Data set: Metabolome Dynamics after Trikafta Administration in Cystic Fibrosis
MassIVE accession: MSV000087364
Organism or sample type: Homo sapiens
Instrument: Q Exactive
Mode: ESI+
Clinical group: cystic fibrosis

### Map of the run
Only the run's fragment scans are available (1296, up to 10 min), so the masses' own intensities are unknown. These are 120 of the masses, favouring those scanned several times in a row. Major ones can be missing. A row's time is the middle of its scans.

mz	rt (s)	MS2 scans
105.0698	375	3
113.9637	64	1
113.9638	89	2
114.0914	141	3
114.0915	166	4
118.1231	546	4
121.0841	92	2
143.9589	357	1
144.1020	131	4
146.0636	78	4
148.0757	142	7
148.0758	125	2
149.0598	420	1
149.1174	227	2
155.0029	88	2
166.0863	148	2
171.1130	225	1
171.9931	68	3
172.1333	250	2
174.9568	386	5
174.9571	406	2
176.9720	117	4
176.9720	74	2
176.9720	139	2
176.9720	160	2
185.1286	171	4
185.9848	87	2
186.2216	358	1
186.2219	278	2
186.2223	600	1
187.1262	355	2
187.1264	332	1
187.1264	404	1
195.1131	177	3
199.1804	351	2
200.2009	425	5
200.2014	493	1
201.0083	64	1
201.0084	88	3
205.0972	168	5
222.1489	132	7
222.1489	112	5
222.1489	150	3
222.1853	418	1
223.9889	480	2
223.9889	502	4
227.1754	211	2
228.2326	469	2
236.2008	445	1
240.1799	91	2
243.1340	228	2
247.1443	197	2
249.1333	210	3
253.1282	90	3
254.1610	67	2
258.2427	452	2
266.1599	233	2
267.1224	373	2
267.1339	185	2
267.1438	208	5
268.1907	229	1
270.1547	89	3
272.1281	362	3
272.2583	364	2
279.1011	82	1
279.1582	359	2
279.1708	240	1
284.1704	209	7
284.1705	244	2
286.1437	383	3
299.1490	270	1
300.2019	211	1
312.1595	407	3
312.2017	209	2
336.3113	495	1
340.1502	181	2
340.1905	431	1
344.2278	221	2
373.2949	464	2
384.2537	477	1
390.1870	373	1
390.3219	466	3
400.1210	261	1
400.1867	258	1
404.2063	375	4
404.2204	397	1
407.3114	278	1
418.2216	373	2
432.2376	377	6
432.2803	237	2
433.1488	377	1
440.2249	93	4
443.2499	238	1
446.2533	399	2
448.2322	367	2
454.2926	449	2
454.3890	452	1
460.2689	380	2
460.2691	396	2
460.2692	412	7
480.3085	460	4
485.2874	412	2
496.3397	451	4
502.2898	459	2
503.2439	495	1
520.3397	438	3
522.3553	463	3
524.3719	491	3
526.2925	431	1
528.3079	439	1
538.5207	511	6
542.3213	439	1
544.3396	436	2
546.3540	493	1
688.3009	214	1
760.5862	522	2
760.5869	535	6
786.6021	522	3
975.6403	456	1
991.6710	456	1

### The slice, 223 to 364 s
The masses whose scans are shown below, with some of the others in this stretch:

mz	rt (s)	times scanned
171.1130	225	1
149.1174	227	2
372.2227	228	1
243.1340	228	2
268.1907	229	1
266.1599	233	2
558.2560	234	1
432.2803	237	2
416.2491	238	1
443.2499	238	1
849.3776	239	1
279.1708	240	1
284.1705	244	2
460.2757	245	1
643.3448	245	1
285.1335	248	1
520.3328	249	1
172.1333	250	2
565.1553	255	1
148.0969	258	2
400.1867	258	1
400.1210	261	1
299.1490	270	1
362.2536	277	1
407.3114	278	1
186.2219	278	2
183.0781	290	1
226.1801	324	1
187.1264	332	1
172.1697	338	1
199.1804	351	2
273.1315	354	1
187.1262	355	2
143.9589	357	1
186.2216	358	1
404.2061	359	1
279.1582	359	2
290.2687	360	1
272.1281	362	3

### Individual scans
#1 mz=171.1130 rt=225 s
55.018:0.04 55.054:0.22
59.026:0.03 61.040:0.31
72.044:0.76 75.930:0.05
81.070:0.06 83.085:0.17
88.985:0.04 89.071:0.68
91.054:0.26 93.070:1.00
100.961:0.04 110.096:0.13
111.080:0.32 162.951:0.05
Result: Likely formula C8H14N2O2 ([M+H]+, ion C8H15N2O2+).
Peak assignments:
- 55.054: C4H7+ (loss of C4H8N2O2)
- 72.044: C3H6NO+ (loss of C5H9NO)
- 81.070: C6H9+ (loss of C2H6N2O2)
- 83.085: C6H11+ (loss of C2H4N2O2)
- 89.071: C3H9N2O+ (loss of C5H6O)
- 91.054: C7H7+
- 93.070: C7H9+ (loss of CH6N2O2)
- 110.096: C7H12N+ (loss of CH3NO2)
- 111.080: C7H11O+ (loss of CH4N2O)

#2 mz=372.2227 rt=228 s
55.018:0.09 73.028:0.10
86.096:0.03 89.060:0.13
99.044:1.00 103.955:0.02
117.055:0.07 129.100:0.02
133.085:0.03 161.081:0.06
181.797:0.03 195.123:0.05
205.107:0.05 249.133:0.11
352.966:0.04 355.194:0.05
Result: Likely formula C15H30O9 ([M+NH4]+, ion C15H34NO9+).
Peak assignments:
- 55.018: C3H3O+
- 73.028: C3H5O2+
- 89.060: C4H9O2+
- 99.044: C5H7O2+
- 117.055: C5H9O3+
- 161.081: C7H13O4+
- 195.123: C8H19O5+ (loss of C7H15NO4)
Ranked candidates for C15H30O9 [M+NH4]+:
- O=C(O)CCOCCOCCOCCOCCOCCOCCO 21%
- O=C(CCOCCOCCO)OCCOCCOCCOCCO (in silico) 5%
- O=C(CCOCCOCCOCCO)OCCOCCOCCO (in silico) 3%
- O=C(CCOCCOCCOCCOCCO)OCCOCCO (in silico) 3%
- none of these 68%

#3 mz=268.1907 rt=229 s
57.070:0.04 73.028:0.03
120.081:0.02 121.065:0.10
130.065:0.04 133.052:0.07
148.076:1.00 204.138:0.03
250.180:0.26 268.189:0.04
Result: Best ion formula, uncertain: C15H26NO3+. Much of the strong signal is not assigned to this ion.

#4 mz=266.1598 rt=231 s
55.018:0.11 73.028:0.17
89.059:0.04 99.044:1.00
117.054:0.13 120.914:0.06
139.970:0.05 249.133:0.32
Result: The ion is C11H24NO6+.
Peak assignments:
- 55.018: C3H3O+
- 73.028: C3H5O2+ (loss of C8H19NO4)
- 89.059: C4H9O2+ (loss of C7H15NO4)
- 99.044: C5H7O2+
- 117.054: C5H9O3+ (loss of C6H15NO3)
- 249.133: C11H21O6+ (loss of NH3)

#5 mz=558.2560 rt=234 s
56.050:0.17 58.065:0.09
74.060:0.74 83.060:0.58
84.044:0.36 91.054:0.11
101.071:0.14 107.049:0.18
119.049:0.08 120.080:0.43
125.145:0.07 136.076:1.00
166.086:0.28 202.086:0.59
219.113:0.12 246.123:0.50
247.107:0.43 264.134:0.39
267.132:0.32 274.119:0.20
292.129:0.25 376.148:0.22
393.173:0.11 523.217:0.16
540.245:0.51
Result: Likely formula C27H35N5O8 ([M+H]+, ion C27H36N5O8+).
Peak assignments:
- 56.050: C3H6N+
- 58.065: C3H8N+
- 74.060: C3H8NO+
- 83.060: C4H7N2+
- 84.044: C4H6NO+
- 91.054: C7H7+
- 101.071: C4H9N2O+
- 107.049: C7H7O+
- 119.049: C8H7O+
- 120.080: C8H10N+
- 136.076: C8H10NO+
- 166.086: C9H12NO2+
- 202.086: C12H12NO2+
- 219.113: C12H15N2O2+
- 246.123: C13H16N3O2+
- 247.107: C13H15N2O3+
- 264.134: C13H18N3O3+
- 274.119: C14H16N3O3+
- 292.129: C14H18N3O4+
- 376.148: C13H22N5O8+ (loss of C14H14)
- 523.217: C27H31N4O7+ (loss of H2O + NH3)
- 540.245: C27H34N5O7+ (loss of H2O)
Ranked candidates for C27H35N5O8 [M+H]+:
- CC(O)C(NC(=O)C(Cc1ccc(O)cc1)NC(=O)C(N)CCC(N)=O)C(=O)NC(Cc1ccccc1)C(=O)O (in silico) 21%
- none of these 79%

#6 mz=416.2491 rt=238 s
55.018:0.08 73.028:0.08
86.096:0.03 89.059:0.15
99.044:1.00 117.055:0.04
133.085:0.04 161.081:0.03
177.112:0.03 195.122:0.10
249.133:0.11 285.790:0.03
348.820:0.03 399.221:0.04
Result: Likely formula C17H34O10 ([M+NH4]+, ion C17H38NO10+).
Peak assignments:
- 55.018: C3H3O+
- 73.028: C3H5O2+
- 89.059: C4H9O2+
- 99.044: C5H7O2+
- 117.055: C5H9O3+
- 133.085: C6H13O3+
- 195.122: C8H19O5+
- 399.221: C17H35O10+ (loss of NH3)
Ranked candidates for C17H34O10 [M+NH4]+:
- O=C(O)CCOCCOCCOCCOCCOCCOCCOCCO 26%
- O=C(CCOCCOCCOCCOCCOCCOCCO)OCCO (in silico) 5%
- O=C(CCOCCOCCOCCOCCO)OCCOCCOCCO (in silico) 3%
- none of these 66%

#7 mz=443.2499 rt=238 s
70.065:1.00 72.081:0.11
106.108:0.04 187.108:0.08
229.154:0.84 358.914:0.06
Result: Likely formula C20H34N4O7 ([M+H]+, ion C20H35N4O7+).
Peak assignments:
- 70.065: C4H8N+
- 72.081: C4H10N+
- 187.108: C8H15N2O3+
- 229.154: C11H21N2O3+
Ranked candidates for C20H34N4O7 [M+H]+:
- CC(C)CC(NC(=O)C1CCCN1C(=O)C(NC(=O)C(N)CC(=O)O)C(C)C)C(=O)O (in silico) 7%
- CCC(C)C(NC(=O)C1CCCN1C(=O)C(NC(=O)C(N)CC(=O)O)C(C)C)C(=O)O (in silico) 4%
- none of these 89%

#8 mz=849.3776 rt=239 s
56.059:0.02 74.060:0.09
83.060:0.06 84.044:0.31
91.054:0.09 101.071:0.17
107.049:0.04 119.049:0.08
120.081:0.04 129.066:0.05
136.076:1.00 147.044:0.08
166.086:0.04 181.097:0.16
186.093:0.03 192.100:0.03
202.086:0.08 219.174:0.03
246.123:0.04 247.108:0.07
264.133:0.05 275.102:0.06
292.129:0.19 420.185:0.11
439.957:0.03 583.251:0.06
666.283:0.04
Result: Likely formula C41H52N8O12 ([M+H]+, ion C41H53N8O12+). Class: Polypeptides.
Peak assignments:
- 74.060: C3H8NO+
- 83.060: C4H7N2+
- 84.044: C4H6NO+
- 91.054: C7H7+
- 101.071: C4H9N2O+
- 107.049: C7H7O+
- 119.049: C8H7O+
- 120.081: C8H10N+
- 129.066: C5H9N2O2+
- 136.076: C8H10NO+
- 147.044: C9H7O2+
- 166.086: C9H12NO2+
- 181.097: C9H13N2O2+
- 202.086: C12H12NO2+
- 247.108: C13H15N2O3+
- 264.133: C13H18N3O3+
- 275.102: C14H15N2O4+
- 292.129: C14H18N3O4+
- 666.283: C38H40N3O8+ (loss of C3H13N5O4)
Ranked candidates for C41H52N8O12 [M+H]+:
- CC(O)C(NC(=O)C(Cc1ccc(O)cc1)NC(=O)C(CCC(N)=O)NC(=O)C(CCC(N)=O)NC(=O)C(N)Cc1ccc(O)cc1)C(=O)NC(Cc1ccccc1)C(=O)O (in silico) 17%
- none of these 83%

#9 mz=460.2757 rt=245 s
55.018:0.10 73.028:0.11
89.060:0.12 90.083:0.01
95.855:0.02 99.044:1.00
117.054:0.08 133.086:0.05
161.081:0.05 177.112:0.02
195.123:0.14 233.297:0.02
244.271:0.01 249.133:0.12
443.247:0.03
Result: Likely formula C19H38O11 ([M+NH4]+, ion C19H42NO11+).
Peak assignments:
- 55.018: C3H3O+
- 73.028: C3H5O2+
- 89.060: C4H9O2+
- 99.044: C5H7O2+
- 117.054: C5H9O3+
- 133.086: C6H13O3+
- 161.081: C7H13O4+
- 195.123: C8H19O5+
- 249.133: C11H21O6+
Ranked candidates for C19H38O11 [M+NH4]+:
- O=C(O)CCOCCOCCOCCOCCOCCOCCOCCOCCO 20%
- O=C(CCOCCOCCOCCOCCO)OCCOCCOCCOCCO (in silico) 15%
- none of these 65%

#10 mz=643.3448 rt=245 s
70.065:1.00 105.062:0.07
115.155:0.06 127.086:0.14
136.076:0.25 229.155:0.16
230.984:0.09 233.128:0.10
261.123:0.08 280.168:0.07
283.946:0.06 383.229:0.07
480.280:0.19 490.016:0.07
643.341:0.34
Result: Likely formula C32H46N6O8 ([M+H]+, ion C32H47N6O8+).
Peak assignments:
- 70.065: C4H8N+
- 127.086: C6H11N2O+
- 136.076: C8H10NO+
- 229.155: C11H21N2O3+
- 233.128: C13H17N2O2+
- 261.123: C14H17N2O3+
- 383.229: C18H31N4O5+
- 480.280: C23H38N5O6+ (loss of C9H9NO2)
- 643.341: precursor
Ranked candidates for C32H46N6O8 [M+H]+:
- CCC(C)C(NC(=O)C1CCCN1C(=O)CNC(=O)C1CCCN1C(=O)C1CCCN1C(=O)C(N)Cc1ccc(O)cc1)C(=O)O (in silico) 9%
- CC(C)CC(NC(=O)C1CCCN1C(=O)CNC(=O)C1CCCN1C(=O)C1CCCN1C(=O)C(N)Cc1ccc(O)cc1)C(=O)O (in silico) 7%
- none of these 84%

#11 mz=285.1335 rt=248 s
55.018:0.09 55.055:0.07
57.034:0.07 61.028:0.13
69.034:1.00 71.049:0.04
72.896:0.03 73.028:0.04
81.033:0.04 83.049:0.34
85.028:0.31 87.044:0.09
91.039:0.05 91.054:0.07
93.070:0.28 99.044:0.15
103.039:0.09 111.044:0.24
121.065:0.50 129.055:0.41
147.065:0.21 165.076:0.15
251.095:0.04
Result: Likely formula C14H20O6 ([M+H]+, ion C14H21O6+).
Peak assignments:
- 55.018: C3H3O+
- 55.055: C4H7+
- 57.034: C3H5O+
- 61.028: C2H5O2+
- 69.034: C4H5O+
- 73.028: C3H5O2+
- 81.033: C5H5O+
- 83.049: C5H7O+
- 85.028: C4H5O2+
- 87.044: C4H7O2+ (loss of C10H14O4)
- 91.039: C3H7O3+ (loss of C11H14O3)
- 91.054: C7H7+ (loss of C7H14O6)
- 93.070: C7H9+ (loss of C7H12O6)
- 99.044: C5H7O2+ (loss of C9H14O4)
- 103.039: C4H7O3+ (loss of C10H14O3)
- 111.044: C6H7O2+ (loss of C8H14O4)
- 121.065: C8H9O+ (loss of C6H12O5)
- 129.055: C6H9O3+ (loss of C8H12O3)
- 147.065: C6H11O4+ (loss of C8H10O2)
- 165.076: C6H13O5+ (loss of C8H8O)
Ranked candidates for C14H20O6 [M+H]+:
- Cc1ccc(C2OCC(O)C(C(O)C(O)CO)O2)cc1 11%
- Cc1ccc(C2OC(CO)C(O)C(C(O)CO)O2)cc1 9%
- OCC(O)C1OCc2ccccc2COC1C(O)CO 6%
- none of these 74%

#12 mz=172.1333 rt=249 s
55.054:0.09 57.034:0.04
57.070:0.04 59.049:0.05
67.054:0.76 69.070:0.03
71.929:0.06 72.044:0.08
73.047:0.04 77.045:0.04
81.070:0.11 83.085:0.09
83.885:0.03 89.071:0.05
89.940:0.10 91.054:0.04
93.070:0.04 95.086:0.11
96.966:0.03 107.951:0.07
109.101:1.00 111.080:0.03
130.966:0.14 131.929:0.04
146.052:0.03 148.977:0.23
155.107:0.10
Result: Likely formula C9H14O2 ([M+NH4]+, ion C9H18NO2+).
Peak assignments:
- 55.054: C4H7+ (loss of C5H11NO2)
- 57.034: C3H5O+ (loss of C6H13NO)
- 59.049: C3H7O+ (loss of C6H11NO)
- 67.054: C5H7+ (loss of C4H11NO2)
- 81.070: C6H9+ (loss of C3H9NO2)
- 83.085: C6H11+ (loss of C3H7NO2)
- 91.054: C7H7+
- 93.070: C7H9+
- 95.086: C7H11+ (loss of C2H7NO2)
- 109.101: C8H13+ (loss of CH5NO2)
- 155.107: C9H15O2+ (loss of NH3)

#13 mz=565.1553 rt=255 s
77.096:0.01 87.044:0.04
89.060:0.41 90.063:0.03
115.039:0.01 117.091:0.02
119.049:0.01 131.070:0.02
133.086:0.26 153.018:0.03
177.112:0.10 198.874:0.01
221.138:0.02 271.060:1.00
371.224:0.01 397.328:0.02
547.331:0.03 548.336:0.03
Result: [M+H]+ of C26H28O14; a weak lead is Apiin, O=c1cc(-c2ccc(O)cc2)oc2cc(OC3OC(CO)C(O)C(O)C3OC3OCC(O)(CO)C3O)cc(O)c12 or something close to it.
Peak assignments:
- 89.060: C4H9O2+
- 133.086: C6H13O3+
- 177.112: C8H17O4+
- 271.060: C15H11O5+

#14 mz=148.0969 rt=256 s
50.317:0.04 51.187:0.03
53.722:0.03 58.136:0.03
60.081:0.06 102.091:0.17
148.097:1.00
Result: The ion is C6H14NO3+. A better scan would help confirm this.
Peak assignments:
- 60.081: C3H10N+ (loss of C3H4O3)
- 102.091: C5H12NO+ (loss of CH2O2)
- 148.097: precursor

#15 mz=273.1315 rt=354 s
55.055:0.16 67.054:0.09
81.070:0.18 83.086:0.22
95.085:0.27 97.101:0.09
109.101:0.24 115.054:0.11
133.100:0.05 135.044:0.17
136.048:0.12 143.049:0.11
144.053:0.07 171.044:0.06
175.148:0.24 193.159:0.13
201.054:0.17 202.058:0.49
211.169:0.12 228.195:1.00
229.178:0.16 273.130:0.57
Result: Best ion formula, uncertain: C16H18NO3+. What was isolated is the M+1 isotope of that ion.

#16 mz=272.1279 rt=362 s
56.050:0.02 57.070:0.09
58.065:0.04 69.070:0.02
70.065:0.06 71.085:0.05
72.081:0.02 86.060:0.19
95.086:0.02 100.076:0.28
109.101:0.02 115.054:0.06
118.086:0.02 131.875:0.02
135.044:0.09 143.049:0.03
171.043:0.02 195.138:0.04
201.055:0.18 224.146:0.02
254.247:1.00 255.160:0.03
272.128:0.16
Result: The ion is C16H18NO3+.

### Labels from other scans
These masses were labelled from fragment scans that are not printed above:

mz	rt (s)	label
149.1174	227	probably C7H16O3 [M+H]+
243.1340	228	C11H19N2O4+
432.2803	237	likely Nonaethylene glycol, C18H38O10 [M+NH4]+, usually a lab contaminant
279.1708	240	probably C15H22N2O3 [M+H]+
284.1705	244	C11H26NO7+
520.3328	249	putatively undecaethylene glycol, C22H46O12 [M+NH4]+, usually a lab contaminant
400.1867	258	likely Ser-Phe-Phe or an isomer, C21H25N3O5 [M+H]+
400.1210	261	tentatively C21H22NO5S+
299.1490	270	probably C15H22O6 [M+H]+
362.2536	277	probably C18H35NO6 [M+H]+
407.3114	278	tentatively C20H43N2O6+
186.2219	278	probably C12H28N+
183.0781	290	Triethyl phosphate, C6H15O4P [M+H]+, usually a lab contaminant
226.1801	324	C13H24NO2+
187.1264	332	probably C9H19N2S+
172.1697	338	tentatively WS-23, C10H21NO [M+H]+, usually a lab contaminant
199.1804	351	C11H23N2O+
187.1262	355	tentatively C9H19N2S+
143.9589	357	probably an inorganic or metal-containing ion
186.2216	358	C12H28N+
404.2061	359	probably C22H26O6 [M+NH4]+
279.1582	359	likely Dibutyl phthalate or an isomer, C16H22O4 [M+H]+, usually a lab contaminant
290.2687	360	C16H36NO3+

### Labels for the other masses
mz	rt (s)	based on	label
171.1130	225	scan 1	probably C8H14N2O2 [M+H]+
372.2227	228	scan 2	probably C15H30O9 [M+NH4]+, in a PEG-type series, so probably a contaminant
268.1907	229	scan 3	tentatively C15H26NO3+ (the spectrum may be mixed)
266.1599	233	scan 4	C11H24NO6+
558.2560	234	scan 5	probably C27H35N5O8 [M+H]+
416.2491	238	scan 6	probably C17H34O10 [M+NH4]+, in a PEG-type series, so probably a contaminant
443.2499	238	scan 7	probably C20H34N4O7 [M+H]+
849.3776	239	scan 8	probably C41H52N8O12 [M+H]+
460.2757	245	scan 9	probably C19H38O11 [M+NH4]+, in a PEG-type series, so probably a contaminant
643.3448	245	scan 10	probably C32H46N6O8 [M+H]+
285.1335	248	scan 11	probably C14H20O6 [M+H]+
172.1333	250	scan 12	probably C9H14O2 [M+NH4]+
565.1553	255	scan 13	tentatively Apiin or an isomer, C26H28O14 [M+H]+
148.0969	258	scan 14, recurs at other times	probably C6H14NO3+ (perhaps background, or a peak's tail)
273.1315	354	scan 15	perhaps an isotope peak of C16H18NO3+
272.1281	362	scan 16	probably C16H18NO3+